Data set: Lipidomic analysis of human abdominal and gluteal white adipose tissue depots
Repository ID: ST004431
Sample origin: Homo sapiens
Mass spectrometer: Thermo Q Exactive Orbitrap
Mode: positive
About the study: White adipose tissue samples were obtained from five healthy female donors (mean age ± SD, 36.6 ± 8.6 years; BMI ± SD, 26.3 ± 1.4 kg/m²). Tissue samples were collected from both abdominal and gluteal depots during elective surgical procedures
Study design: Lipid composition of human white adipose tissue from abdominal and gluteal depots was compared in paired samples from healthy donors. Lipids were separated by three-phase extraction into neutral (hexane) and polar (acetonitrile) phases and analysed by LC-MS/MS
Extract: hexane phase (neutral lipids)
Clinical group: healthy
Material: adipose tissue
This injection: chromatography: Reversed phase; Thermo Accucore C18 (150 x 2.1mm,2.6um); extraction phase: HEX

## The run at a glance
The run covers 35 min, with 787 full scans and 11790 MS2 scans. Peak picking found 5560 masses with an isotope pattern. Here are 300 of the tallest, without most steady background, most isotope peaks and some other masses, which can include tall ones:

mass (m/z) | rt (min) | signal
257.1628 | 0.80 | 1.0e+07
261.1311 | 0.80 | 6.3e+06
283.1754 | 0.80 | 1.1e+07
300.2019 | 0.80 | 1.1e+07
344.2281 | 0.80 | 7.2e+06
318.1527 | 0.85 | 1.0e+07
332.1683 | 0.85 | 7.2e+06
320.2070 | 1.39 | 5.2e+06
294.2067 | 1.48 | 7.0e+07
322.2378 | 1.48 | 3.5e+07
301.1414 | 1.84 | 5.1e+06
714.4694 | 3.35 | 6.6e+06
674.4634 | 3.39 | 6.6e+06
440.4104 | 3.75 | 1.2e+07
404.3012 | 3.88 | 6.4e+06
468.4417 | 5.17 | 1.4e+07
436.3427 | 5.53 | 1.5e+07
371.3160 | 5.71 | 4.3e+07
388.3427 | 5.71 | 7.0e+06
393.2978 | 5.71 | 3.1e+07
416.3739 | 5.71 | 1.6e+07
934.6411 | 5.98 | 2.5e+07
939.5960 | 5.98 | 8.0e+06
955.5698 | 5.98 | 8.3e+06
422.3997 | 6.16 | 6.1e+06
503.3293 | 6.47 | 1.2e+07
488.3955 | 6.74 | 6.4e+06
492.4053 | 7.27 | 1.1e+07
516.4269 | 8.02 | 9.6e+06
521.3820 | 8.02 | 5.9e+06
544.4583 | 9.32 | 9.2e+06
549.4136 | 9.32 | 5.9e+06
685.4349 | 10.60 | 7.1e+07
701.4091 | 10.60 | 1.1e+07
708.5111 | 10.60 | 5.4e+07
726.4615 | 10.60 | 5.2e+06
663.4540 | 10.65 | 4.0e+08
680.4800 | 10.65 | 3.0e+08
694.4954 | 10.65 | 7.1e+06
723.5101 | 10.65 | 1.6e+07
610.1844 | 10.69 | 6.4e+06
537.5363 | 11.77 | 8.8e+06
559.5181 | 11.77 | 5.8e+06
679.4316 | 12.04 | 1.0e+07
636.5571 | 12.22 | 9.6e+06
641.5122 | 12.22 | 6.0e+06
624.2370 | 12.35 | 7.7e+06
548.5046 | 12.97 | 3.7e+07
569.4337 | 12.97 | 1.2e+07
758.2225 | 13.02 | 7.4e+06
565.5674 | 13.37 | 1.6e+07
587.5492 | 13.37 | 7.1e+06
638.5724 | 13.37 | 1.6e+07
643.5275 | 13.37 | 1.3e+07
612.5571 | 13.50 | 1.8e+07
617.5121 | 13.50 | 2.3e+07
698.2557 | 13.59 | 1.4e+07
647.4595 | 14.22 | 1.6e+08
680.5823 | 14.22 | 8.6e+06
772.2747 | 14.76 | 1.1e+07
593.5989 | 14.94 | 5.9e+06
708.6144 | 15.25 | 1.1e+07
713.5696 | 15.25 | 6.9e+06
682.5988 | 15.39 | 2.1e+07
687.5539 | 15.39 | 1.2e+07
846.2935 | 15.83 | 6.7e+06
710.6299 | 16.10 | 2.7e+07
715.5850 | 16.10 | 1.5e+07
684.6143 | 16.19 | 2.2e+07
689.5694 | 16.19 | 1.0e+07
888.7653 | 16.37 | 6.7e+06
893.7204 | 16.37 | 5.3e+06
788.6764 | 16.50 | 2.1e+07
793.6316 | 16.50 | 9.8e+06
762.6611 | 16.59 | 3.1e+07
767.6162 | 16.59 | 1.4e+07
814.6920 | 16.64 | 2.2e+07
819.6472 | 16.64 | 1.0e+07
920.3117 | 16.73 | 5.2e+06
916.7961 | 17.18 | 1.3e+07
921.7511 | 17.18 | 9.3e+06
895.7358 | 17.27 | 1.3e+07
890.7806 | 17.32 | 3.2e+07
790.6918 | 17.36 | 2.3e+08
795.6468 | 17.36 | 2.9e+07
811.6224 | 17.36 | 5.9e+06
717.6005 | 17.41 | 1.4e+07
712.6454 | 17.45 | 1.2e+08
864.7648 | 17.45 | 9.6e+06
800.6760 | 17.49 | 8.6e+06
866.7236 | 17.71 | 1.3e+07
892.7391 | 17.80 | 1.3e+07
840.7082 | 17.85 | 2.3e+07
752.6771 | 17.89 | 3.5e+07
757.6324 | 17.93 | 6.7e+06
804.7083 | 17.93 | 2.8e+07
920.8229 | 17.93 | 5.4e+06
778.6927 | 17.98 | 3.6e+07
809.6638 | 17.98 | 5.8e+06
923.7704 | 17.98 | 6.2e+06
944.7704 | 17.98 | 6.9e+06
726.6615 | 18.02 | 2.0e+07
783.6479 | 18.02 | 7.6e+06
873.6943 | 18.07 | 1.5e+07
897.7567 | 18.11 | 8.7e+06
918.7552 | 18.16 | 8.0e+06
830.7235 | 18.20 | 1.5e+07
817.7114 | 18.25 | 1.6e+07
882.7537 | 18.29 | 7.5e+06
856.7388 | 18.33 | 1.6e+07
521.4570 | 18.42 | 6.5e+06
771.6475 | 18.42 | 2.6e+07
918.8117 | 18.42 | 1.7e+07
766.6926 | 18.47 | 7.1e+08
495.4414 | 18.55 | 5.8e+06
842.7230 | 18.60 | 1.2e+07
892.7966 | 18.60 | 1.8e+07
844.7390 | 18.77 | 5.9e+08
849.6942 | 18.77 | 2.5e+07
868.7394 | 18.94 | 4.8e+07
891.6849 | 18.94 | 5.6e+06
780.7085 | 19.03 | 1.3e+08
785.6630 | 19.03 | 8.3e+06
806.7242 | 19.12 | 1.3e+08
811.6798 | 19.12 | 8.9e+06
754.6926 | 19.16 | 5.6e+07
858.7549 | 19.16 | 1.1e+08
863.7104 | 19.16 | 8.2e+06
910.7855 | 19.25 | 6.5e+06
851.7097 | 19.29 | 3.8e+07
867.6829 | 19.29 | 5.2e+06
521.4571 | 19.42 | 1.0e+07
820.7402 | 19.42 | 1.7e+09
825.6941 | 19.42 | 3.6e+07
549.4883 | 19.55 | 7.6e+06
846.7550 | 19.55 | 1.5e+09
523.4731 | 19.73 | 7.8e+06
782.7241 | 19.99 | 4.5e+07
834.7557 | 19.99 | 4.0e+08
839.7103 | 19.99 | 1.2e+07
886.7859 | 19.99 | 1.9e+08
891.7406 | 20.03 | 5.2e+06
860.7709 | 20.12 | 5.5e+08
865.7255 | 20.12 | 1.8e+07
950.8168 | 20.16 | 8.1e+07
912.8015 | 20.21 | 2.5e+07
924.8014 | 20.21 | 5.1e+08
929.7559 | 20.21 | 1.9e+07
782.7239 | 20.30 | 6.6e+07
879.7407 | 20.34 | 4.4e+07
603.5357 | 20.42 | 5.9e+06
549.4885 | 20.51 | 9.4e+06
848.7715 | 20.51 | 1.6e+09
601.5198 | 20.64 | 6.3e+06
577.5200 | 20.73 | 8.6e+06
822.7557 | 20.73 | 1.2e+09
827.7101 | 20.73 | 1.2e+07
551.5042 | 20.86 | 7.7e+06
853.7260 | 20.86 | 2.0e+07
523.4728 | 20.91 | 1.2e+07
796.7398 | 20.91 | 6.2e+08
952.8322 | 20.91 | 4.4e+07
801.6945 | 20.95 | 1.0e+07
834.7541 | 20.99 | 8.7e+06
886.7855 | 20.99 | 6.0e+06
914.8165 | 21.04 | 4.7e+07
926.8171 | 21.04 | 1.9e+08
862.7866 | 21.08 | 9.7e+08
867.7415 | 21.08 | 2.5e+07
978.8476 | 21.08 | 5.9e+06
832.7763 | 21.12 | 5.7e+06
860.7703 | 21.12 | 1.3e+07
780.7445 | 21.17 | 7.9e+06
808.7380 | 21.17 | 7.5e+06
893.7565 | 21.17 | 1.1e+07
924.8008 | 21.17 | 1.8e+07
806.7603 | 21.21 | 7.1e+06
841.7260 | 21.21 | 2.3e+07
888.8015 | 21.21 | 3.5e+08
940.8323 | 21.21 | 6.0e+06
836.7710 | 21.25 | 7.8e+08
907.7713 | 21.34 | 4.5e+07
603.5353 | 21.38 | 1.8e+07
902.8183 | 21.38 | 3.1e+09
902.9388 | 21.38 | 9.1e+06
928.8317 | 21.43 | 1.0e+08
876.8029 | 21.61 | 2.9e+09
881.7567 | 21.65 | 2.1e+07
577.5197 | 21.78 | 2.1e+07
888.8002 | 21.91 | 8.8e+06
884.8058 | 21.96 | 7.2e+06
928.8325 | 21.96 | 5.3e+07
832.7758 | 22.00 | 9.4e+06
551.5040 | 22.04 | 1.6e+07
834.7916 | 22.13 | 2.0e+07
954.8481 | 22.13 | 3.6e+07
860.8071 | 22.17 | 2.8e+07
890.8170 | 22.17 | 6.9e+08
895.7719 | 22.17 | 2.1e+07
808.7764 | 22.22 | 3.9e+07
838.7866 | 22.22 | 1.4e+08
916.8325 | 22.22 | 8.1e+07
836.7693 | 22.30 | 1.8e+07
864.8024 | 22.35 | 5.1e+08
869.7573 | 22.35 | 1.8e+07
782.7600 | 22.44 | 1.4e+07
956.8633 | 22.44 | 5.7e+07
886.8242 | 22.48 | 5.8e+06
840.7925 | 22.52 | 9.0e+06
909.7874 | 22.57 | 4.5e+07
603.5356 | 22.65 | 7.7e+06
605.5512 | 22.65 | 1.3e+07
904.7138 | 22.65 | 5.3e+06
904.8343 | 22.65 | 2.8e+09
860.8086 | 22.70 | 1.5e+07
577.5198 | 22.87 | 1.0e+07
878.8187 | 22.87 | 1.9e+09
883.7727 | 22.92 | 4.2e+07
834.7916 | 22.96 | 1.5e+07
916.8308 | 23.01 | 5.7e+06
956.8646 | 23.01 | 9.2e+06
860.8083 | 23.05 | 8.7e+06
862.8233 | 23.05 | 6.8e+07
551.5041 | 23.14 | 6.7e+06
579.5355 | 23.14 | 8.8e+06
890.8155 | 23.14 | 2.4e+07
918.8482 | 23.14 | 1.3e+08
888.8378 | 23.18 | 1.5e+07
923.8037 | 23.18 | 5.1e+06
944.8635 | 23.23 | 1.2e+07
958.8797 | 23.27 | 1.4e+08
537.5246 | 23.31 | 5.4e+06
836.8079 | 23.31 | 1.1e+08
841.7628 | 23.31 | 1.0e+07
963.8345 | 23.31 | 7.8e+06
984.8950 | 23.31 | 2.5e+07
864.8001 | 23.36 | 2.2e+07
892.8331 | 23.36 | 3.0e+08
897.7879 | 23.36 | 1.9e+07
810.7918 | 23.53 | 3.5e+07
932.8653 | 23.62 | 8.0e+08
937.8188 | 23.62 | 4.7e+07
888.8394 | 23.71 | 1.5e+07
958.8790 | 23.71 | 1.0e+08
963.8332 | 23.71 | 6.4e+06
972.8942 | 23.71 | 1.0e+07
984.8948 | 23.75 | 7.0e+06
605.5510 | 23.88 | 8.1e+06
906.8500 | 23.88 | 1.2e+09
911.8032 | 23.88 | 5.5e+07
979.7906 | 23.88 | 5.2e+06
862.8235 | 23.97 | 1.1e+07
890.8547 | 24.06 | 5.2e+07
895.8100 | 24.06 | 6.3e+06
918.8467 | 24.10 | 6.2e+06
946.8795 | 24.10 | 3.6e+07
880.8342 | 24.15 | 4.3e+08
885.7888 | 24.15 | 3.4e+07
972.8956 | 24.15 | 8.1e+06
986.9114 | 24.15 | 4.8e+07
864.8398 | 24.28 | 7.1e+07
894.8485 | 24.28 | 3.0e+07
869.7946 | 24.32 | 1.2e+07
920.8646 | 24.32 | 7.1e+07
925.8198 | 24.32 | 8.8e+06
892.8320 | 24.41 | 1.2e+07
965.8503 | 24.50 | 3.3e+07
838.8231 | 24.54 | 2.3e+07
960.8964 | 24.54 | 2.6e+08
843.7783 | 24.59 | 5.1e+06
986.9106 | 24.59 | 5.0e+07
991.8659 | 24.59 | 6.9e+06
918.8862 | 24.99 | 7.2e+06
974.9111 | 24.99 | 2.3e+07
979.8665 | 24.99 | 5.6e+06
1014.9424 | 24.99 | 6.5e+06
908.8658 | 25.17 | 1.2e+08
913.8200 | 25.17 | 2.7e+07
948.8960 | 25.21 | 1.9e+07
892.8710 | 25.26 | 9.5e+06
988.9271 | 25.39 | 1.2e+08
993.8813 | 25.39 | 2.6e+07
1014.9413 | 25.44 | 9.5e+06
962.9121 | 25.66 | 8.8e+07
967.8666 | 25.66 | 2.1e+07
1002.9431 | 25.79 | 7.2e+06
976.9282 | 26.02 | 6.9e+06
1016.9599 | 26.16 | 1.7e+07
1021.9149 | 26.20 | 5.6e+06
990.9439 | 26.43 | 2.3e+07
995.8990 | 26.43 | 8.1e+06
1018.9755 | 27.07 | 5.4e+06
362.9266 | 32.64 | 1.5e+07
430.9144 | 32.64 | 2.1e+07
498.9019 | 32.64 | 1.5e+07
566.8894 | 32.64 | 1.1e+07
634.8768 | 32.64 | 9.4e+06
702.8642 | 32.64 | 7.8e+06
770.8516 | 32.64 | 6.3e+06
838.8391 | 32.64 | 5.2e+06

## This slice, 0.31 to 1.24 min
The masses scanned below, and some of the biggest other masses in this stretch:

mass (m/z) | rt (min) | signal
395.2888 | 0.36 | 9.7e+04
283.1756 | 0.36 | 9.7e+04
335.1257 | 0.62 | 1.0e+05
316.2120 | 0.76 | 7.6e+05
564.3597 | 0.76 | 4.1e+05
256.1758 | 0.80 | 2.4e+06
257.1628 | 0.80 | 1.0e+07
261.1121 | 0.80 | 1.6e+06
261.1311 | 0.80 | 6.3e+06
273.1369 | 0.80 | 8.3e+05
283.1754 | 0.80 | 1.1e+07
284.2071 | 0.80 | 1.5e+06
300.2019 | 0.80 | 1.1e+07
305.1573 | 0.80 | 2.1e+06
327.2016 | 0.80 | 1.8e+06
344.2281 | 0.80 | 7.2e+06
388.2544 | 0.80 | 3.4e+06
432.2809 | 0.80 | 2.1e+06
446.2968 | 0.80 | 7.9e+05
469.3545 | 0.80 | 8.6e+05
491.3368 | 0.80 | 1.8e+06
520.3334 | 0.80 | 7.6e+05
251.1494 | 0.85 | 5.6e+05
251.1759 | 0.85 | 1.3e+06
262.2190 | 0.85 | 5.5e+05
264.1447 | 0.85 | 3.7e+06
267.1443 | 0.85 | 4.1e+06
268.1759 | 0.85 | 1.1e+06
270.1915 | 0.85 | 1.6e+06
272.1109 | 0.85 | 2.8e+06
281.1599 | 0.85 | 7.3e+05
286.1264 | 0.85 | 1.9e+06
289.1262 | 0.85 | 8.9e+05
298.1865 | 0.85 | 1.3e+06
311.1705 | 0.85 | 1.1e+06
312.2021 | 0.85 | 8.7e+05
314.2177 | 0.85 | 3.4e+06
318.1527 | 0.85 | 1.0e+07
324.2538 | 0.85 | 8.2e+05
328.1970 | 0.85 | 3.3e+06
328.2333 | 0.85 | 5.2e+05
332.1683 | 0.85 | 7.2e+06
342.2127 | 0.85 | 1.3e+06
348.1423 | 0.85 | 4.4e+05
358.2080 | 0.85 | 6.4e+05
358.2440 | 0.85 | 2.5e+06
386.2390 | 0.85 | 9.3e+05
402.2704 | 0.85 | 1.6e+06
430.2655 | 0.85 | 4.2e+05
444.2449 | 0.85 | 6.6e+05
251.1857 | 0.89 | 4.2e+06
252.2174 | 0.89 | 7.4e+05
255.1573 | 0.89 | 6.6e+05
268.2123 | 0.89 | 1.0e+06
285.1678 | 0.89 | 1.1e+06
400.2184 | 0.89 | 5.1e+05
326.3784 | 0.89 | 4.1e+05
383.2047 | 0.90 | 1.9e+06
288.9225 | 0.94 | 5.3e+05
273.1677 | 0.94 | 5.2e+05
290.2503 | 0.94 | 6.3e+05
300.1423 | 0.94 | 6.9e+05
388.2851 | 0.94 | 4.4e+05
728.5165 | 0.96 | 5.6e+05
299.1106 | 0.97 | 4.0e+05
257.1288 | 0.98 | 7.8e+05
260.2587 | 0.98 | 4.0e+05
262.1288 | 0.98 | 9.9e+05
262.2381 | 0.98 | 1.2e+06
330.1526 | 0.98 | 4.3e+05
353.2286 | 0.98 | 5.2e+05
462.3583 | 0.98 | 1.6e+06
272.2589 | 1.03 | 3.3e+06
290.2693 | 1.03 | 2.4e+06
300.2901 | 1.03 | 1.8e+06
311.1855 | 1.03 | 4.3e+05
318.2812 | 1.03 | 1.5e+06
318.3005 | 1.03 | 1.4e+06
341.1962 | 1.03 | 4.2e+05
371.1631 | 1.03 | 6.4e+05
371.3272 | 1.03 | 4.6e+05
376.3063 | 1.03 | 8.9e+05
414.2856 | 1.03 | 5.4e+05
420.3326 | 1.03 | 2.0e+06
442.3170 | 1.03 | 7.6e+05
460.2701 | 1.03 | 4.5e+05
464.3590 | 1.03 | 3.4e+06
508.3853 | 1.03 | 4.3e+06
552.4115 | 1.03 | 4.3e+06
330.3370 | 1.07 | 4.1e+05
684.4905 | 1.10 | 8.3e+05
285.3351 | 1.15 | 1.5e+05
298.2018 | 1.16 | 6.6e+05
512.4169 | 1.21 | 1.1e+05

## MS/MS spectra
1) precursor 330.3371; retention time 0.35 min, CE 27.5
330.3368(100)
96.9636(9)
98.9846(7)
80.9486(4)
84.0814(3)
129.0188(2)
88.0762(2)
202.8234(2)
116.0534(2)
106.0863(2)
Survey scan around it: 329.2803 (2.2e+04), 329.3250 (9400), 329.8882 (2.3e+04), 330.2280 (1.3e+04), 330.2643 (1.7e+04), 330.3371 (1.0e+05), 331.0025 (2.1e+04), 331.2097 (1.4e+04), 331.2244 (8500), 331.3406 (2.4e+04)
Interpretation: Ion formula probably C20H44NO2+.

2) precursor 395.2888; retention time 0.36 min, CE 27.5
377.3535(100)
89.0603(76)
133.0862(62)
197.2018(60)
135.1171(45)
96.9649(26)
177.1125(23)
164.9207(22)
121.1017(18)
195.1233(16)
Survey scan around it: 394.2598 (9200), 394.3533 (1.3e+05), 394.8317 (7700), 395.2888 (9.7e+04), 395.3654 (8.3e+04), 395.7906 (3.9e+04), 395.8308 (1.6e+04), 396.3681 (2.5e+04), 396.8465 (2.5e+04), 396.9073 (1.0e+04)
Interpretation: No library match. No formula scored well. By mass alone: 133.0862 C6H13O3+, 89.0603 C4H9O2+. The spectrum may be mixed.

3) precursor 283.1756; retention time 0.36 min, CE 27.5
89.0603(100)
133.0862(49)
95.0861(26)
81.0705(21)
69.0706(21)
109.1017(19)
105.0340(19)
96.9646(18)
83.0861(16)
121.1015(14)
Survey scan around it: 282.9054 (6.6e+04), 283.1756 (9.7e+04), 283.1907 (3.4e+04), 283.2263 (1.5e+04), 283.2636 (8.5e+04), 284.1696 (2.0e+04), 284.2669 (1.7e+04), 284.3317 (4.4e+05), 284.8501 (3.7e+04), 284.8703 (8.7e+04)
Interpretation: [M+H]+ of C12H26O7; best candidate, uncertain: Hexaethylene glycol, OCCOCCOCCOCCOCCOCCO. The spectrum may be mixed.
Structure candidates for C12H26O7 [M+H]+, most likely first: Hexaethylene glycol, OCCOCCOCCOCCOCCOCCO, p=56% | none of these, p=44%
Peaks: 133.0862 = C6H13O3+ | 109.1017 = C8H13+ | 105.0340 = C7H5O+ | 95.0861 = C7H11+ | 89.0603 = C4H9O2+ | 83.0861 = C6H11+ | 81.0705 = C6H9+ | 69.0706 = C5H9+

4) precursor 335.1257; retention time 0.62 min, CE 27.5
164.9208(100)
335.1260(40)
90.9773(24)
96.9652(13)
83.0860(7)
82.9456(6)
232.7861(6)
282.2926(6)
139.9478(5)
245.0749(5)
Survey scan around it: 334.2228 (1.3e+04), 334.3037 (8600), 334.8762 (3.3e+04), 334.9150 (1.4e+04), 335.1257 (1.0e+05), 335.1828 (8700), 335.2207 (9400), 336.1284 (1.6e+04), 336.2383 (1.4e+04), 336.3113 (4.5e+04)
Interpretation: The ion is C19H20NaO4+. This ion alone may not settle the call. Much of the strong signal is not assigned to this ion.

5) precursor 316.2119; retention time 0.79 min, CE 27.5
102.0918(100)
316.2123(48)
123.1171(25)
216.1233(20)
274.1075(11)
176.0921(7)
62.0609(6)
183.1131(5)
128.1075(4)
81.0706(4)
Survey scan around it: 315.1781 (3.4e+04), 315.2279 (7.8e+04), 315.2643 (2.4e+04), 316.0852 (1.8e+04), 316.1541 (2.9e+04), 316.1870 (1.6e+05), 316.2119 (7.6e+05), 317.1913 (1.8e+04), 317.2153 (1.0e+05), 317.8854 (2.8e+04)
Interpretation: [M+H]+ of C16H29NO5; best candidate, uncertain: COC(=O)CCC(=O)OCCN1C(C)(C)CC(O)CC1(C)C.
Structure candidates for C16H29NO5 [M+H]+, most likely first: COC(=O)CCC(=O)OCCN1C(C)(C)CC(O)CC1(C)C, p=59% | C=C(CC(=O)OC)OOCCN1C(C)(C)CC(O)CC1(C)C, p=7% | COC(=O)CCC(=O)OCCN1C(C)(C)CCC(O)C1(C)C, p=5% | none of these, p=29%
Peaks: 316.2123 = precursor | 216.1233 = C10H18NO4+ | 176.0921 = C7H14NO4+ | 123.1171 = C9H15+ | 102.0918 = C5H12NO+ | 62.0609 = C2H8NO+

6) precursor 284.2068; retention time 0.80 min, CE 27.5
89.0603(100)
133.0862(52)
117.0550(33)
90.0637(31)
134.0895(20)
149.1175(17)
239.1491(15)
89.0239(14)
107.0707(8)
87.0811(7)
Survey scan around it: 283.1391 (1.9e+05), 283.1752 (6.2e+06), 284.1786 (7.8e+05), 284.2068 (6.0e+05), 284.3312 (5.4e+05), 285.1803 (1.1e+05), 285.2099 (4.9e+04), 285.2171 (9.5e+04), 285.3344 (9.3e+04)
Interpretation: Ion C12H30NO6+, likely [M+NH4]+ of C12H26O6; structure open. The spectrum may be mixed.
Peaks: 239.1491 = C10H23O6+ (C2H7N lost) | 149.1175 = C7H17O3+ | 133.0862 = C6H13O3+ | 117.0550 = C5H9O3+ | 107.0707 = C4H11O3+ | 89.0603 = C4H9O2+ | 89.0239 = C3H5O3+ | 87.0811 = C5H11O+

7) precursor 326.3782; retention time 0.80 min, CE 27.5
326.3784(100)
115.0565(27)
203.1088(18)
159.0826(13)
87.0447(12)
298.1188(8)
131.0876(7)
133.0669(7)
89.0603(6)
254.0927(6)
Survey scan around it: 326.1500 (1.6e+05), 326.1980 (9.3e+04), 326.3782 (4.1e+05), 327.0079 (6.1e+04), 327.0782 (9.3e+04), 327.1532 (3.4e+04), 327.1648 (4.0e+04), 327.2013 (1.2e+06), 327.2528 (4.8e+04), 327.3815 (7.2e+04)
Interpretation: Ion formula probably C22H48N+. This scan alone may not settle the call.

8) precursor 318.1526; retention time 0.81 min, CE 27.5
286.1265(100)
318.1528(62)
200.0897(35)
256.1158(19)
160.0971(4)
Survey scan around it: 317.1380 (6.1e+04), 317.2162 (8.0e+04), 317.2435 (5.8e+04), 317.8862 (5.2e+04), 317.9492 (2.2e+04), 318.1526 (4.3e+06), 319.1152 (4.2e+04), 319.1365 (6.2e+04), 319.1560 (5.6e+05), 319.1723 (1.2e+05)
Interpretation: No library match. Formula candidates: C12H25NNaO7+, score 0.61. If right, neutral C12H25NO7, [M+Na]+. Assuming C12H25NNaO7+: assigned product ions: 286.1265 C11H21NNaO6+, 256.1158 C10H19NNaO5+, 200.0897 C7H15NNaO4+, 160.0971 C7H14NO3+. Neutral losses: CH4O to 286.1265.

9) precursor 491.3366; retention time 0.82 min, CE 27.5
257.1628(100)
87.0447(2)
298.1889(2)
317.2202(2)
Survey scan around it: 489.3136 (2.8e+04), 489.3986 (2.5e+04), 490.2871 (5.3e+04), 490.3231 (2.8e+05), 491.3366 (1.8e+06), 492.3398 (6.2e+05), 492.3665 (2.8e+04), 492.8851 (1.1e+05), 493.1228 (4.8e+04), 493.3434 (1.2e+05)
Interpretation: Ion formula probably C28H44N4NaO2+.
Peaks: 257.1628 = C14H22N2NaO+

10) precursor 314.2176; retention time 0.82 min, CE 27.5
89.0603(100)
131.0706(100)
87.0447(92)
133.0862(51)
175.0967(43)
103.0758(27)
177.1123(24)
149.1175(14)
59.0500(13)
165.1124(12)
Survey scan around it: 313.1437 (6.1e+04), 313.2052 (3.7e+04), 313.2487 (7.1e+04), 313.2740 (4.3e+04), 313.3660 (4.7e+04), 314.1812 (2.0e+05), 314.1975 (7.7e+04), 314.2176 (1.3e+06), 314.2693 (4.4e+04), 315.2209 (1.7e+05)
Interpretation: Ion C13H32NO7+, likely [M+NH4]+ of C13H28O7; structure open.
Peaks: 165.1124 = C7H17O4+ | 149.1175 = C7H17O3+ | 133.0862 = C6H13O3+ | 131.0706 = C6H11O3+ | 103.0758 = C5H11O2+ | 89.0603 = C4H9O2+ | 87.0447 = C4H7O2+ | 59.0500 = C3H7O+

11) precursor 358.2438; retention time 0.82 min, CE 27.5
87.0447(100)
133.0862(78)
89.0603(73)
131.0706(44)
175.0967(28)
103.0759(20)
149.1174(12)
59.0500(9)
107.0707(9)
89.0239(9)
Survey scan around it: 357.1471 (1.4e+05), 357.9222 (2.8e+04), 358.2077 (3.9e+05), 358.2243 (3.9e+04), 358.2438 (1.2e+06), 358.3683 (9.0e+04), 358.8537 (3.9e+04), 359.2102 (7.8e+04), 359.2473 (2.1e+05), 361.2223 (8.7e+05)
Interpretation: Ion formula probably C15H36NO8+.
Structure candidates for C15H32O8 [M+NH4]+, most likely first: COCCOCCOCCOCCOCCOCCOCCO, p=14% | OCCCOCCOCCOCCOCCOCCOCCO, p=11% | none of these, p=75%
Peaks: 175.0967 = C8H15O4+ | 149.1174 = C7H17O3+ | 133.0862 = C6H13O3+ | 131.0706 = C6H11O3+ | 107.0707 = C4H11O3+ | 103.0759 = C5H11O2+ | 89.0603 = C4H9O2+ | 89.0239 = C3H5O3+ | 87.0447 = C4H7O2+ | 59.0500 = C3H7O+

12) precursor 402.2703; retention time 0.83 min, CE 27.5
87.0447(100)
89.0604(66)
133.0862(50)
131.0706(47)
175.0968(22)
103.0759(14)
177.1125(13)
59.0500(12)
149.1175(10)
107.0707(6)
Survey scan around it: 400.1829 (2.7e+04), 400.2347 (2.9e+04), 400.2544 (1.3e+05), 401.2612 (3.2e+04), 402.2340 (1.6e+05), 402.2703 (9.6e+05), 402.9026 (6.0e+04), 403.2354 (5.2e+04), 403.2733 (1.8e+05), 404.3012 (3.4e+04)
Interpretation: Ion C17H40NO9+, likely [M+NH4]+ of C17H36O9; structure open.
Structure candidates for C17H36O9 [M+NH4]+, most likely first: COCCOCCOCCOCCOCCOCCOCCOCCO, p=28% | none of these, p=72%
Peaks: 177.1125 = C8H17O4+ | 175.0968 = C8H15O4+ | 149.1175 = C7H17O3+ | 133.0862 = C6H13O3+ | 131.0706 = C6H11O3+ | 107.0707 = C4H11O3+ | 103.0759 = C5H11O2+ | 89.0604 = C4H9O2+ | 87.0447 = C4H7O2+ | 59.0500 = C3H7O+

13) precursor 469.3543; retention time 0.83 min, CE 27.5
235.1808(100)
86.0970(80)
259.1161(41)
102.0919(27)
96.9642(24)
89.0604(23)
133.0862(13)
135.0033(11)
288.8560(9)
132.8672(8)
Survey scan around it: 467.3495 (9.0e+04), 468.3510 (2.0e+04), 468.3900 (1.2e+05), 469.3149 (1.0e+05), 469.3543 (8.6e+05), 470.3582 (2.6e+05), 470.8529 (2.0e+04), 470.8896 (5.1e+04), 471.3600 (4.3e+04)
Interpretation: The ion is C28H45N4O2+. This scan alone may not settle the call.
Peaks: 235.1808 = C14H23N2O+ | 102.0919 = C5H12NO+ | 86.0970 = C5H12N+

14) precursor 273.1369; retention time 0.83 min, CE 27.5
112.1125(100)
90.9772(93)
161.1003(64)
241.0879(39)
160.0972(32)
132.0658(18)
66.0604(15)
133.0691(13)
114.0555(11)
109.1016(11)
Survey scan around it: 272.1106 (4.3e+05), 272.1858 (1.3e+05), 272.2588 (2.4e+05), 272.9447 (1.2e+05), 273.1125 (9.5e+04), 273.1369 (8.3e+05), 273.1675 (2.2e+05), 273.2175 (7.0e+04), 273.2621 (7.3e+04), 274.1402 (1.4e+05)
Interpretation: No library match. No formula scored well. By mass alone: 114.0555 C5H8NO2+, 112.1125 C7H14N+, 109.1016 C8H13+.

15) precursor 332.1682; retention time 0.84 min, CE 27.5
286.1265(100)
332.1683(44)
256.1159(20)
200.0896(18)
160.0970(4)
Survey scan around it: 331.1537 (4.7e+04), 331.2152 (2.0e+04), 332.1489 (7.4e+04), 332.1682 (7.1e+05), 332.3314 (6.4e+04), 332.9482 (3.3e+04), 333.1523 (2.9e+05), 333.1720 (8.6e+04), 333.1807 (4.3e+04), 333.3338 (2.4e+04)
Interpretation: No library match. Formula candidates: C13H27NNaO7+, score 0.47; C19H26NO2S+, score 0.30. Neutral losses: C2H6O to 286.1265.

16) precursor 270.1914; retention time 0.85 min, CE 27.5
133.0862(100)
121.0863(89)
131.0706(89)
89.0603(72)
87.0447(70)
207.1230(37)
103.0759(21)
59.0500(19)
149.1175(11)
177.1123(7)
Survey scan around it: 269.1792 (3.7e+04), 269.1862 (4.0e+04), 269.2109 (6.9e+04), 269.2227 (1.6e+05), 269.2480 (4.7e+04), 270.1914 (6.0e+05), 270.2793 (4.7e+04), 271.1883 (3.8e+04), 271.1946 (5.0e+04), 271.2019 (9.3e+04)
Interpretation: Ion C11H28NO6+, likely [M+NH4]+ of C11H24O6; structure open.
Peaks: 207.1230 = C9H19O5+ | 177.1123 = C8H17O4+ | 149.1175 = C7H17O3+ | 133.0862 = C6H13O3+ | 131.0706 = C6H11O3+ | 103.0759 = C5H11O2+ | 89.0603 = C4H9O2+ | 87.0447 = C4H7O2+ | 59.0500 = C3H7O+

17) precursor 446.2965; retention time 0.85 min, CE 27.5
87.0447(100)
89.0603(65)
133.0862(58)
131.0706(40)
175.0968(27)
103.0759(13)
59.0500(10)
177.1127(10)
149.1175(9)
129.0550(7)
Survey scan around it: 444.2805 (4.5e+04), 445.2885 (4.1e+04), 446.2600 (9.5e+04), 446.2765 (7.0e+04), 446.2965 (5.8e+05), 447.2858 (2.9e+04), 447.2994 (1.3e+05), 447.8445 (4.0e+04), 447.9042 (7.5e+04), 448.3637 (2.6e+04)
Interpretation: Ion formula probably C19H44NO10+. Class: Organooxygen compounds.
Structure candidates for C19H40O10 [M+NH4]+, most likely first: nonaethylene glycol monomethyl ether, COCCOCCOCCOCCOCCOCCOCCOCCOCCO, p=18% | OCCOCCOCCOCCCOCCOCCOCCOCCOCCO (in silico), p=3% | none of these, p=79%
Peaks: 177.1127 = C8H17O4+ | 175.0968 = C8H15O4+ | 149.1175 = C7H17O3+ | 133.0862 = C6H13O3+ | 131.0706 = C6H11O3+ | 129.0550 = C6H9O3+ | 103.0759 = C5H11O2+ | 89.0603 = C4H9O2+ | 87.0447 = C4H7O2+ | 59.0500 = C3H7O+

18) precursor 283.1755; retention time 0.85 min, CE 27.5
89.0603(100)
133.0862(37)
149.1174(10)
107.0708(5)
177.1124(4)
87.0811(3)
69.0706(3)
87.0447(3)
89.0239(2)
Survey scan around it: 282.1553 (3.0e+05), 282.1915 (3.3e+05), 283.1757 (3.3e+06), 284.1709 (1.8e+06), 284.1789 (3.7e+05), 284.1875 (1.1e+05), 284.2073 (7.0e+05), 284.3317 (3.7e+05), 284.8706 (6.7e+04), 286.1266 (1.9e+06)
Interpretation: [M+H]+ of C12H26O7, probably Hexaethylene glycol, OCCOCCOCCOCCOCCOCCO.
Structure candidates for C12H26O7 [M+H]+, most likely first: Hexaethylene glycol, OCCOCCOCCOCCOCCOCCO, p=82% | none of these, p=18%
Peaks: 149.1174 = C7H17O3+ | 133.0862 = C6H13O3+ | 107.0708 = C4H11O3+ | 89.0603 = C4H9O2+

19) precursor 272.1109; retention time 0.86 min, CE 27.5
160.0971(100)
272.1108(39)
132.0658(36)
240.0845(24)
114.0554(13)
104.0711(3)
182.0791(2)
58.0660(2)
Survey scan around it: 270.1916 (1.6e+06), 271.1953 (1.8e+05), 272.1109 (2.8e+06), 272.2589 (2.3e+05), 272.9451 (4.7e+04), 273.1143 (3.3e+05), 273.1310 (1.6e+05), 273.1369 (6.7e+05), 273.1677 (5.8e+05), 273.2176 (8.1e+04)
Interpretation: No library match. Formula candidates: C10H19NNaO6+, score 0.60. If right, neutral C10H19NO6, [M+Na]+. Assuming C10H19NNaO6+: fragments: 240.0845 C9H15NNaO5+, 160.0971 C7H14NO3+, 132.0658 C5H10NO3+, 114.0554 C5H8NO2+. Neutral losses: CH4O to 240.0845.

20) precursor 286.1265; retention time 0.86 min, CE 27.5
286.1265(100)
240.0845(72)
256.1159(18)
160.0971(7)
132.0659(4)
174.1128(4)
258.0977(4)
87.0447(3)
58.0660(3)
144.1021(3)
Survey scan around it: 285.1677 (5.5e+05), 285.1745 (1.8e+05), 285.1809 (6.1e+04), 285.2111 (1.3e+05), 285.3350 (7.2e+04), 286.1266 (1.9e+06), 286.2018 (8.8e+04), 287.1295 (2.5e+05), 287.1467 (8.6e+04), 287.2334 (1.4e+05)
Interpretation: Ion formula probably C11H21NNaO6+. This ion alone may not settle the call.
Peaks: 286.1265 = precursor | 256.1159 = C10H19NNaO5+ (CH2O lost) | 240.0845 = C9H15NNaO5+ (C2H6O lost) | 174.1128 = C8H16NO3+ | 160.0971 = C7H14NO3+ | 132.0659 = C5H10NO3+ | 87.0447 = C4H7O2+ | 58.0660 = C3H8N+

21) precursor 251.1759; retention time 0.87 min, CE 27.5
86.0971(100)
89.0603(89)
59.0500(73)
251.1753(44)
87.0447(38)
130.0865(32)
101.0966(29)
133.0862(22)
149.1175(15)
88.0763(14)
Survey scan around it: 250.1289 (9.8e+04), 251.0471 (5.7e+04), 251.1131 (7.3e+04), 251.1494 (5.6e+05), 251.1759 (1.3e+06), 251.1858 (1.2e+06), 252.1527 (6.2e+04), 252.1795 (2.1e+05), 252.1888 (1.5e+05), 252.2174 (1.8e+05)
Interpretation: [M+H]+ of C14H22N2O2; best candidate, uncertain: Lidocaine-N-Oxide, CC[N+]([O-])(CC)CC(=O)Nc1c(C)cccc1C. This scan alone may not settle the call. The spectrum may be mixed.
Structure candidates for C14H22N2O2 [M+H]+, most likely first: Lidocaine-N-Oxide, CC[N+]([O-])(CC)CC(=O)Nc1c(C)cccc1C, p=51% | 3-Hydroxylidocaine, CCN(CC)CC(=O)Nc1c(C)ccc(O)c1C, p=4% | none of these, p=45%
Peaks: 251.1753 = precursor | 130.0865 = C6H12NO2+ | 101.0966 = C6H13O+ | 88.0763 = C4H10NO+ | 87.0447 = C4H7O2+ | 86.0971 = C5H12N+ | 59.0500 = C3H7O+

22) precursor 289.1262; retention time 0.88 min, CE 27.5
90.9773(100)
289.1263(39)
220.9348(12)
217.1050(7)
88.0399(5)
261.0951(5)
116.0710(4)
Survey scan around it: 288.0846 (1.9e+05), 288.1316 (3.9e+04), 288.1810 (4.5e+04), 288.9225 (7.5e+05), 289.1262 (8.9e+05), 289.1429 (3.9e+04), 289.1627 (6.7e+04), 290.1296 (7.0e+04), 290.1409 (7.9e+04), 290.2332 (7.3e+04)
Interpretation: The ion is C11H22NaO7+. This ion alone may not settle the call. Much of the strong signal is not assigned to this ion.

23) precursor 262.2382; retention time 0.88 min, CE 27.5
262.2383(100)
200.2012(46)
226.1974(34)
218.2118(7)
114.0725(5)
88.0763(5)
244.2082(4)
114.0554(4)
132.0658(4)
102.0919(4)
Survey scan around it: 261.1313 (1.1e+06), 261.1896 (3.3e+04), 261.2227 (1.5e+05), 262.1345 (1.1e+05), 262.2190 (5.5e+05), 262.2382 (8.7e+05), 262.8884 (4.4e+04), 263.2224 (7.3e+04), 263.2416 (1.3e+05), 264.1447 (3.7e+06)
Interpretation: Ion formula probably C14H32NO3+. This scan alone may not settle the call.
Structure candidates for C14H31NO3 [M+H]+, most likely first: N,N-bis(2-hydroxyethyl)decan-1-amine oxide, CCCCCCCCCC[N+]([O-])(CCO)CCO, p=34% | none of these, p=66%
Peaks: 262.2383 = precursor | 218.2118 = C12H28NO2+ (C2H4O lost) | 200.2012 = C12H26NO+ (C2H6O2 lost) | 102.0919 = C5H12NO+ | 88.0763 = C4H10NO+

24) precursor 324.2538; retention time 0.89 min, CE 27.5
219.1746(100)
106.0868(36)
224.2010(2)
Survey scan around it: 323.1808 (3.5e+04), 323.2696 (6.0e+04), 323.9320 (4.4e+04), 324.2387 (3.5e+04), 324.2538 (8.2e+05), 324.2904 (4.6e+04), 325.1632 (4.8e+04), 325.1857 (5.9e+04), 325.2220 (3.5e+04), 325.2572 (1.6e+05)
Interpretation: [M+H]+ of C19H33NO3; best candidate, uncertain: 4-[[bis(2-hydroxyethyl)amino]methyl]-2,6-ditert-butylphenol, CC(C)(C)c1cc(CN(CCO)CCO)cc(C(C)(C)C)c1O.
Structure candidates for C19H33NO3 [M+H]+, most likely first: 4-[[bis(2-hydroxyethyl)amino]methyl]-2,6-ditert-butylphenol, CC(C)(C)c1cc(CN(CCO)CCO)cc(C(C)(C)C)c1O, p=62% | 2-[[bis(2-hydroxyethyl)amino]methyl]-4,6-ditert-butylphenol, CC(C)(C)c1cc(CN(CCO)CCO)c(O)c(C(C)(C)C)c1, p=4% | CC(C)(C)CC(C)(C)c1ccc(O)c(CN(CCO)CCO)c1, p=4% | none of these, p=30%
Peaks: 219.1746 = C15H23O+ | 106.0868 = C4H12NO2+

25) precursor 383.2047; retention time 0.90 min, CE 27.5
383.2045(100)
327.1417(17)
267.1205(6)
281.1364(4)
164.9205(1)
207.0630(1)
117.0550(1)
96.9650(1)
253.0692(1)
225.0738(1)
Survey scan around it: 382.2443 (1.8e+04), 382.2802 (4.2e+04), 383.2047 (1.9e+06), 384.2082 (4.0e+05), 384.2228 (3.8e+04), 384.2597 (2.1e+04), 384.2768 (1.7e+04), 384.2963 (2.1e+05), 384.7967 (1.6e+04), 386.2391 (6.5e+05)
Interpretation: [M+Na]+ of C18H32O7, probably Tributyl citrate, CCCCOC(=O)CC(O)(CC(=O)OCCCC)C(=O)OCCCC.
Structure candidates for C18H32O7 [M+Na]+, most likely first: Tributyl citrate, CCCCOC(=O)CC(O)(CC(=O)OCCCC)C(=O)OCCCC, p=88% | tris(2-methylpropyl) 2-hydroxypropane-1,2,3-tricarboxylate, CC(C)COC(=O)CC(O)(CC(=O)OCC(C)C)C(=O)OCC(C)C, p=6% | none of these, p=6%
Peaks: 383.2045 = precursor | 327.1417 = C14H24NaO7+ (C4H8 lost) | 281.1364 = C13H22NaO5+ | 267.1205 = C12H20NaO5+ | 253.0692 = C10H14NaO6+ | 225.0738 = C9H14NaO5+ | 207.0630 = C9H12NaO4+ | 117.0550 = C5H9O3+

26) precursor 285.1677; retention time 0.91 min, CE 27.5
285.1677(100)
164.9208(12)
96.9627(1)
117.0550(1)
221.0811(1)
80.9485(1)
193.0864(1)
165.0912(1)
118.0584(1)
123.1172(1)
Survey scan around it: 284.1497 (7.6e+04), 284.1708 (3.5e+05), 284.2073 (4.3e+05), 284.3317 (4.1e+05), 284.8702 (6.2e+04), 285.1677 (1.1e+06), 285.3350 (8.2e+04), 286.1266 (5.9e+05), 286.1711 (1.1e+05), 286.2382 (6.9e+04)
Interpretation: Ion formula probably C13H26NaO5+.

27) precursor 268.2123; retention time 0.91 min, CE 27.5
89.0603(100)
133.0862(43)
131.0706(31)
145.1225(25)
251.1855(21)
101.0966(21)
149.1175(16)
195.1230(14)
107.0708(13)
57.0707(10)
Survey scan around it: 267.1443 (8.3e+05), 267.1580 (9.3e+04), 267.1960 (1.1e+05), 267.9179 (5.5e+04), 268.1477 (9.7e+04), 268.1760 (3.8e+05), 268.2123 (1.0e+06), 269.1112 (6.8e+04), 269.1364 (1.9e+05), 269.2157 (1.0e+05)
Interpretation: [M+NH4]+ of C12H26O5, probably Tetraethyleneglycol monobutyl ether, CCCCOCCOCCOCCOCCO.
Structure candidates for C12H26O5 [M+NH4]+, most likely first: Tetraethyleneglycol monobutyl ether, CCCCOCCOCCOCCOCCO, p=87% | none of these, p=13%
Peaks: 251.1855 = C12H27O5+ (NH3 lost) | 195.1230 = C8H19O5+ (C4H11N lost) | 149.1175 = C7H17O3+ | 145.1225 = C8H17O2+ | 133.0862 = C6H13O3+ | 131.0706 = C6H11O3+ | 107.0708 = C4H11O3+ | 101.0966 = C6H13O+ | 89.0603 = C4H9O2+ | 57.0707 = C4H9+

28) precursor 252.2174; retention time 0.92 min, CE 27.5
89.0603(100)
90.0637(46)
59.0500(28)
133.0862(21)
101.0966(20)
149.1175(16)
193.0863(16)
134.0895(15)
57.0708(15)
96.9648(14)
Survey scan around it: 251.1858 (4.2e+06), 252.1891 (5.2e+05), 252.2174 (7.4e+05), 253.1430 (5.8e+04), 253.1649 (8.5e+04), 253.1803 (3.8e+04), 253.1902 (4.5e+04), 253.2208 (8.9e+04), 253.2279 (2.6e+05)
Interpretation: Ion C12H30NO4+, likely [M+NH4]+ of C12H26O4; structure open. Class: Organooxygen compounds. The spectrum may be mixed.
Peaks: 149.1175 = C7H17O3+ | 133.0862 = C6H13O3+ | 101.0966 = C6H13O+ | 89.0603 = C4H9O2+ | 59.0500 = C3H7O+ | 57.0708 = C4H9+

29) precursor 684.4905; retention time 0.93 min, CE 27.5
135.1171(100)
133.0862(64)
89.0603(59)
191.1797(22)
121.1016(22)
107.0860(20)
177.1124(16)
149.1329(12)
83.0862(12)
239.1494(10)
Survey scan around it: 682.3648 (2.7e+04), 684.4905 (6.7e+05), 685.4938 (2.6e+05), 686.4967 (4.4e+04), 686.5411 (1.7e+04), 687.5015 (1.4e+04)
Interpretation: Ion C34H70NO12+, likely [M+NH4]+ of C34H66O12; structure open.
Structure candidates for C34H66O12 [M+NH4]+, most likely first: CC(C)CC(C)(C#CC(C)(CC(C)C)OCCOCCOCCOCCOCCO)OCCOCCOCCOCCOCCO, p=35% | none of these, p=65%
Peaks: 239.1494 = C10H23O6+ | 191.1797 = C14H23+ | 177.1124 = C8H17O4+ | 149.1329 = C11H17+ | 133.0862 = C6H13O3+ | 107.0860 = C8H11+ | 89.0603 = C4H9O2+ | 83.0862 = C6H11+

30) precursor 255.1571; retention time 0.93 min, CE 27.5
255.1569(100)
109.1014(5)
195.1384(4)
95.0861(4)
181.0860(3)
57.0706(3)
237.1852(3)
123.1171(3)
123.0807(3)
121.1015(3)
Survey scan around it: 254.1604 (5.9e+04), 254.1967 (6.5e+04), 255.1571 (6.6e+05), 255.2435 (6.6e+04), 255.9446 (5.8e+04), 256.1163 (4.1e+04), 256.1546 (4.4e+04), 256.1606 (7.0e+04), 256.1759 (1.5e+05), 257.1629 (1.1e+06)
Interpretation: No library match. No formula scored well. By mass alone: 57.0706 C4H9+.

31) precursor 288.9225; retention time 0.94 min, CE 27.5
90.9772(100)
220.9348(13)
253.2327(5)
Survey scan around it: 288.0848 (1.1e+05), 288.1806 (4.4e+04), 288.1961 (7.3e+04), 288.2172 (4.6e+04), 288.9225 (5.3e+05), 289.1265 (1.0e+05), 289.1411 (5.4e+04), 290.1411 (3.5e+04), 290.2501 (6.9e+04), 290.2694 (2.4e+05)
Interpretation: Likely inorganic or metal-containing ion. This scan alone may not settle the call.

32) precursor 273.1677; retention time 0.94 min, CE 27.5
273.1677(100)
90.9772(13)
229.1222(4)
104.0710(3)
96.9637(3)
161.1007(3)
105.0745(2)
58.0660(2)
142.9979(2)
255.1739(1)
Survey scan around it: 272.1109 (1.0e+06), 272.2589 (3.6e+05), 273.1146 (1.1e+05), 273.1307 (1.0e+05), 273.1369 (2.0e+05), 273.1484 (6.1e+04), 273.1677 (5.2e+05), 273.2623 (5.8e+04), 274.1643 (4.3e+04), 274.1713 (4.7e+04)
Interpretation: The ion is C12H26NaO5+. This ion alone may not settle the call. The spectrum may be mixed.

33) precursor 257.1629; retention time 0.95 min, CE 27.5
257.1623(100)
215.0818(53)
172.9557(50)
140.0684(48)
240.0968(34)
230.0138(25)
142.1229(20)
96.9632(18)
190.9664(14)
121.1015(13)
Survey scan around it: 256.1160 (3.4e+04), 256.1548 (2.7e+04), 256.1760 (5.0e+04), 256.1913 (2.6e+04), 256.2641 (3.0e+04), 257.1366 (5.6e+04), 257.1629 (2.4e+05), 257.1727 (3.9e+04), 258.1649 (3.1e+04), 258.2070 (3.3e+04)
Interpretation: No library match. No formula scored well. By mass alone: 142.1229 C8H16NO+.

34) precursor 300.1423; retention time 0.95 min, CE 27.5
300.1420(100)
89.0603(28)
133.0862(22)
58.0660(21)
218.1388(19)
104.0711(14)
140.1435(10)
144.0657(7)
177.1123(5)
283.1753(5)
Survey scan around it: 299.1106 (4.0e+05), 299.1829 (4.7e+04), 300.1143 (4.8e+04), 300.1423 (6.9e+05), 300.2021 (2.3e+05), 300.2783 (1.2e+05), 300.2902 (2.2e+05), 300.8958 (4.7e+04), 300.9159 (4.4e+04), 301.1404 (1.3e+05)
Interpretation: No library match. No formula scored well. By mass alone: 144.0657 C6H10NO3+, 140.1435 C9H18N+, 133.0862 C6H13O3+, 104.0711 C4H10NO2+, 89.0603 C4H9O2+. The spectrum may be mixed.

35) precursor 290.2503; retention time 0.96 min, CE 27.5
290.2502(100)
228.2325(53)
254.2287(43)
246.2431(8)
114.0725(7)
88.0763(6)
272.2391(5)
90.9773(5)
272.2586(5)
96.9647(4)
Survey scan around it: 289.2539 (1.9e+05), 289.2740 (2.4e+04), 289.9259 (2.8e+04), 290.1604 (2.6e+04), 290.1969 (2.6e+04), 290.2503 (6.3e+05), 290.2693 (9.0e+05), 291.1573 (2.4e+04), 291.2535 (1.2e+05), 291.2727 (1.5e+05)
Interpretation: Ion C16H34NO3+, likely [M+H]+ of C16H33NO3; structure open. The selected precursor is its M+2 isotope peak. The spectrum may be mixed.

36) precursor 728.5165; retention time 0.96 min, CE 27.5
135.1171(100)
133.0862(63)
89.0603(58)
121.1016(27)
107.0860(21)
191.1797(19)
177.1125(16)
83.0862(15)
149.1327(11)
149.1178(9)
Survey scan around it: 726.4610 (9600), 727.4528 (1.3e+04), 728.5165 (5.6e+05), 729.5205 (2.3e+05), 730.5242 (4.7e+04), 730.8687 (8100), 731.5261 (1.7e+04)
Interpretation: Ion formula probably C36H74NO13+. The call may need more than this one scan.
Structure candidates for C36H70O13 [M+NH4]+, most likely first: CCCCCCCCCC(=O)OCCOCCOCCOCCOCCOCCOCCOCCOCCOCCOC(=O)CCCCC, p=12% | CCCCC(CC)C(=O)OCCOCCOCCOCCOCCOCCOCCOCCOCCOCCOC(=O)C(CC)CCCC, p=8% | CCCCCCCC(=O)OCCOCCOCCOCCOCCOCCOCCOCCOCCOCCOC(=O)C(CC)CCCC, p=4% | none of these, p=76%
Peaks: 191.1797 = C14H23+ | 177.1125 = C8H17O4+ | 149.1327 = C11H17+ | 149.1178 = C7H17O3+ | 133.0862 = C6H13O3+ | 107.0860 = C8H11+ | 89.0603 = C4H9O2+ | 83.0862 = C6H11+

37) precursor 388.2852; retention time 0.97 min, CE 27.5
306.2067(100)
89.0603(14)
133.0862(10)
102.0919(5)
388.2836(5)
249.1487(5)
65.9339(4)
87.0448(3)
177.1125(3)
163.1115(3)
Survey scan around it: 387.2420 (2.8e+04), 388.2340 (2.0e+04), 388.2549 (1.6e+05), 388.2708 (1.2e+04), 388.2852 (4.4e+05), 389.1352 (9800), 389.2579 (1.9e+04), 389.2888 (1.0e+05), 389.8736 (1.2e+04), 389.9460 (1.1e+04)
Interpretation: Ion formula probably C24H38NO3+.
Peaks: 388.2836 = precursor | 306.2067 = C18H28NO3+ (C6H10 lost) | 249.1487 = C15H21O3+ | 102.0919 = C5H12NO+

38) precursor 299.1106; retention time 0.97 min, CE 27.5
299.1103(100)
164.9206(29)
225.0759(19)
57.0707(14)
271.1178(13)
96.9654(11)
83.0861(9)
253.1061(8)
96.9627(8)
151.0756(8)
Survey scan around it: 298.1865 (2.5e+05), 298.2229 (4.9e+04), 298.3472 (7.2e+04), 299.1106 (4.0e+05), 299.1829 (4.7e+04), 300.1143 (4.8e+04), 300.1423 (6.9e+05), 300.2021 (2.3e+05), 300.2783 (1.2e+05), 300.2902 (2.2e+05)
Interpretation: Ion formula probably C12H20NaO7+.
Peaks: 299.1103 = precursor | 253.1061 = C11H18NaO5+ (CH2O2 lost) | 225.0759 = C11H13O5+ | 151.0756 = C9H11O2+ | 83.0861 = C6H11+ | 57.0707 = C4H9+

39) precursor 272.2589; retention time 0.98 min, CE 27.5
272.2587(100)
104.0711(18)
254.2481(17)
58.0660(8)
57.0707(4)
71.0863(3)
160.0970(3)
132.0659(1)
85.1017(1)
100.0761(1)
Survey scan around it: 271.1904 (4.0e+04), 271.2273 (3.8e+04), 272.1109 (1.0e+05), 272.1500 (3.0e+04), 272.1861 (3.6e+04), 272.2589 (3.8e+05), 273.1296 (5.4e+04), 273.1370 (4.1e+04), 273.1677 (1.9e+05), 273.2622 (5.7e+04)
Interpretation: [M+H]+ of C16H33NO2; a weak lead is 2-(Dodecyldimethylammonio)acetate, CCCCCCCCCCCC[N+](C)(C)CC(=O)[O-] or something close to it.
Peaks: 272.2587 = precursor | 254.2481 = C16H32NO+ (H2O lost) | 104.0711 = C4H10NO2+ | 100.0761 = C5H10NO+ | 85.1017 = C6H13+ | 71.0863 = C5H11+ | 58.0660 = C3H8N+ | 57.0707 = C4H9+

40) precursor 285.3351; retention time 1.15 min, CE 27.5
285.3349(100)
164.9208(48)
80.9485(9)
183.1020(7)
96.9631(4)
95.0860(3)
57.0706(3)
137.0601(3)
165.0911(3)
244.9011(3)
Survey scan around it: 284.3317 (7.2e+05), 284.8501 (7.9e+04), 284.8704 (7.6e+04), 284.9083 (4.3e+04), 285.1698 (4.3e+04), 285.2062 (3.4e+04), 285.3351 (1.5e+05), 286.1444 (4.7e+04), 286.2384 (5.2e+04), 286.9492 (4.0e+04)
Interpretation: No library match. No formula scored well. By mass alone: 57.0706 C4H9+. The spectrum may be mixed.

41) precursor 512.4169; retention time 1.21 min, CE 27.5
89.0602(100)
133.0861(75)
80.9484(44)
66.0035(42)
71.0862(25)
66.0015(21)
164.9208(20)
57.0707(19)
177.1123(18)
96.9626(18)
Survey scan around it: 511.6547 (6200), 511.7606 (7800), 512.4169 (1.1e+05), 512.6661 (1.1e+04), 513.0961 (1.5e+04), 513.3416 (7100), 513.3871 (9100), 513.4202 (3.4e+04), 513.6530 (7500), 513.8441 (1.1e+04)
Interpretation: Ion C26H58NO8+, likely [M+NH4]+ of C26H54O8; structure open.
Structure candidates for C26H54O8 [M+NH4]+, most likely first: Dodecylheptaglycol, CCCCCCCCCCCCOCCOCCOCCOCCOCCOCCOCCO, p=39% | CCCCCCOCCOCCOCCOCCOCCOCCOCCOCCCCCC, p=4% | none of these, p=57%
Peaks: 177.1123 = C8H17O4+ | 133.0861 = C6H13O3+ | 89.0602 = C4H9O2+ | 71.0862 = C5H11+ | 57.0707 = C4H9+

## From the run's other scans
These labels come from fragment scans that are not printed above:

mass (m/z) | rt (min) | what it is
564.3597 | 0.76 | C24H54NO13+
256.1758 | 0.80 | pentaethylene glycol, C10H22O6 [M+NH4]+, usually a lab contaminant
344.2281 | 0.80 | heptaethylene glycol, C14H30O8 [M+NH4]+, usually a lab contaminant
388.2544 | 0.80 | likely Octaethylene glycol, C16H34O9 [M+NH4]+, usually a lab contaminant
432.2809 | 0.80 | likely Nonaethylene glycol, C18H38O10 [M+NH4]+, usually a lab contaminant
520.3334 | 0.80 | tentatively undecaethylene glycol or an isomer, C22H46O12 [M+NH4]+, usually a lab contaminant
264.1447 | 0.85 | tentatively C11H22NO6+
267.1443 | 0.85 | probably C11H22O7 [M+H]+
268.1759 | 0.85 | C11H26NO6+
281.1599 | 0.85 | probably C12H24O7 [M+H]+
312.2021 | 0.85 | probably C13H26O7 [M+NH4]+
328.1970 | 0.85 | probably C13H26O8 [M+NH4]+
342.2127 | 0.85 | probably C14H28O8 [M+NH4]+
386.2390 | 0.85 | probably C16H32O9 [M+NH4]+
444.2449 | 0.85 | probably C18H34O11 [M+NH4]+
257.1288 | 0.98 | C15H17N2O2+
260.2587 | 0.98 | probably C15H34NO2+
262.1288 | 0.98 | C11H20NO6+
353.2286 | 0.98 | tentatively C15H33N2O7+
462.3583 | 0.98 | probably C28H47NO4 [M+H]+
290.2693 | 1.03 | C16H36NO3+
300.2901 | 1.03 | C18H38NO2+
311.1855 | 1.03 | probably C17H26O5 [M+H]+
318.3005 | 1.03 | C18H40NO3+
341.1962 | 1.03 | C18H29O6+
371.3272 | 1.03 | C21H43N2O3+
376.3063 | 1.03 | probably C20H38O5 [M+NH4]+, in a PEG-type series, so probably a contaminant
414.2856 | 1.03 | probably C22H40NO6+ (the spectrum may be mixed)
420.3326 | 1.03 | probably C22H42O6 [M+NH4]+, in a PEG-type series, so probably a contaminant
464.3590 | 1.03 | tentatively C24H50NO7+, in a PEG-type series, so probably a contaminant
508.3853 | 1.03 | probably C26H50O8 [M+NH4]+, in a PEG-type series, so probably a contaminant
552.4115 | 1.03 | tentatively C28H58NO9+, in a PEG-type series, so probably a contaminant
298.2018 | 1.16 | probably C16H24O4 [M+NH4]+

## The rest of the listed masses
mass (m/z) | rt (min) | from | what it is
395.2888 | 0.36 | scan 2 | unassigned
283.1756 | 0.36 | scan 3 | tentatively Hexaethylene glycol, C12H26O7 [M+H]+ (the spectrum may be mixed), usually a lab contaminant
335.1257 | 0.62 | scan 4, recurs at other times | probably C19H20NaO4+ (the spectrum may be mixed) (perhaps background, or a peak's tail)
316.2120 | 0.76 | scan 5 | tentatively COC(=O)CCC(=O)OCCN1C(C)(C)CC(O)CC1(C)C, C16H29NO5 [M+H]+, usually a lab contaminant
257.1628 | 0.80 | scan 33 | unassigned
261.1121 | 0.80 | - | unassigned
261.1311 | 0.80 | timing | probably [M+Na]+ of the molecule that gives 256.1758 (pentaethylene glycol), usually a lab contaminant
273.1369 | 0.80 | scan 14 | unassigned
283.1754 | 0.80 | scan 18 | likely Hexaethylene glycol, C12H26O7 [M+H]+, usually a lab contaminant
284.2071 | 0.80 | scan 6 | probably C12H26O6 [M+NH4]+ (the spectrum may be mixed)
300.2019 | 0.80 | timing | probably [M+NH4]+ of the molecule that gives 283.1754 (likely Hexaethylene glycol), usually a lab contaminant
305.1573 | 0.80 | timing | probably [M+Na]+ of the molecule that gives 283.1754 (likely Hexaethylene glycol), usually a lab contaminant
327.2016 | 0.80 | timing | probably [M+H]+ of the molecule that gives 344.2281 (heptaethylene glycol), usually a lab contaminant
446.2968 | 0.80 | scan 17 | tentatively C19H44NO10+, in a PEG-type series, so probably a contaminant
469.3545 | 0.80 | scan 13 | probably C28H45N4O2+
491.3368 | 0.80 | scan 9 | tentatively C28H44N4NaO2+
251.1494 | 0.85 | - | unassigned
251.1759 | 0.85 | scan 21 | tentatively Lidocaine-N-Oxide, C14H22N2O2 [M+H]+ (the spectrum may be mixed)
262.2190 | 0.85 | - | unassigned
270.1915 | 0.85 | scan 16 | probably C11H24O6 [M+NH4]+, in a PEG-type series, so probably a contaminant
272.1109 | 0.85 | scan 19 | unassigned
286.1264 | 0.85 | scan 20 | tentatively C11H21NNaO6+
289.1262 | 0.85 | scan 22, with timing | probably [M+Na]+ of the molecule that gives 267.1443 (C11H22O7)
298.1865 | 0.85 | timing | probably [M+NH4]+ of the molecule that gives 281.1599 (C12H24O7)
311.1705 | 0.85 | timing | probably [M+H]+ of the molecule that gives 328.1970 (C13H26O8)
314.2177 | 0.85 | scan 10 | probably C13H28O7 [M+NH4]+, in a PEG-type series, so probably a contaminant
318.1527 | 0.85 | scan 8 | unassigned
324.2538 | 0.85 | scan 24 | tentatively 4-[[bis(2-hydroxyethyl)amino]methyl]-2,6-ditert-butylphenol, C19H33NO3 [M+H]+, usually a lab contaminant
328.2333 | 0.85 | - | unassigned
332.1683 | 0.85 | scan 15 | unassigned
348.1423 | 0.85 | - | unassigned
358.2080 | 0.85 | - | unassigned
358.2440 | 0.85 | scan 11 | tentatively C15H36NO8+, in a PEG-type series, so probably a contaminant
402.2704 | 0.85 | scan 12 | probably C17H36O9 [M+NH4]+, in a PEG-type series, so probably a contaminant
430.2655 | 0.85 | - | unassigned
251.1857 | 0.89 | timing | probably [M+H]+ of the molecule that gives 268.2123 (likely Tetraethyleneglycol monobutyl ether), usually a lab contaminant
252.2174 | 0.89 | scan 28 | probably C12H26O4 [M+NH4]+ (the spectrum may be mixed)
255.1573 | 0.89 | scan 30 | unassigned
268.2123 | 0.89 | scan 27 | likely Tetraethyleneglycol monobutyl ether, C12H26O5 [M+NH4]+, usually a lab contaminant
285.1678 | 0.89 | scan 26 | tentatively C13H26NaO5+
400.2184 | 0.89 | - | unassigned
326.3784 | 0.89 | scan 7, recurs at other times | tentatively C22H48N+ (perhaps background, or a peak's tail)
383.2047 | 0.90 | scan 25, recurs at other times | likely Tributyl citrate, C18H32O7 [M+Na]+, usually a lab contaminant (perhaps background, or a peak's tail)
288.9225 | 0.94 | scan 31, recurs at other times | probably an inorganic or metal-containing ion (perhaps background, or a peak's tail)
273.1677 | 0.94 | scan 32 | probably C12H26NaO5+ (the spectrum may be mixed)
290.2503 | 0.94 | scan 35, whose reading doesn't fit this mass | unassigned
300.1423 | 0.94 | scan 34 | unassigned
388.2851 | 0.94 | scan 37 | tentatively C24H38NO3+
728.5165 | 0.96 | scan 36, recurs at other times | tentatively C36H74NO13+ (perhaps background, or a peak's tail)
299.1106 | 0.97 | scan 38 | tentatively C12H20NaO7+
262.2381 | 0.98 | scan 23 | tentatively C14H32NO3+
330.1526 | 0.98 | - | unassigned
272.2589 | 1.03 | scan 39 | tentatively 2-(Dodecyldimethylammonio)acetate or an isomer, C16H33NO2 [M+H]+, usually a lab contaminant
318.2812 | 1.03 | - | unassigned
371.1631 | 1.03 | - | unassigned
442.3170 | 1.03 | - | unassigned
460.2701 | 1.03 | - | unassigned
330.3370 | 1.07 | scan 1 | tentatively C20H44NO2+
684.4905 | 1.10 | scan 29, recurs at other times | probably C34H66O12 [M+NH4]+ (perhaps background, or a peak's tail)
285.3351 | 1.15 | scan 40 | unassigned
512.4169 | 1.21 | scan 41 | probably C26H54O8 [M+NH4]+

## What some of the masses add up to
- At 0.80 min, 3 masses probably come from one molecule, likely Hexaethylene glycol (C12H26O7), usually a lab contaminant: 283.1754 [M+H]+, 305.1573 [M+Na]+ and 300.2019 [M+NH4]+.
- At 0.80 min, 2 masses probably come from one molecule, heptaethylene glycol (C14H30O8), usually a lab contaminant: 344.2281 [M+NH4]+ and 327.2016 [M+H]+.
- At 0.80 min, 2 masses probably come from one molecule, pentaethylene glycol (C10H22O6), usually a lab contaminant: 256.1758 [M+NH4]+ and 261.1311 [M+Na]+.
- At 0.85 min, 2 masses probably come from one molecule, C11H22O7: 267.1443 [M+H]+ and 289.1262 [M+Na]+.
- At 0.85 min, 2 masses probably come from one molecule, C13H26O8: 328.1970 [M+NH4]+ and 311.1705 [M+H]+.
- At 0.85 min, 2 masses probably come from one molecule, C12H24O7: 281.1599 [M+H]+ and 298.1865 [M+NH4]+.
- At 0.89 min, 2 masses probably come from one molecule, likely Tetraethyleneglycol monobutyl ether (C12H26O5), usually a lab contaminant: 268.2123 [M+NH4]+ and 251.1857 [M+H]+.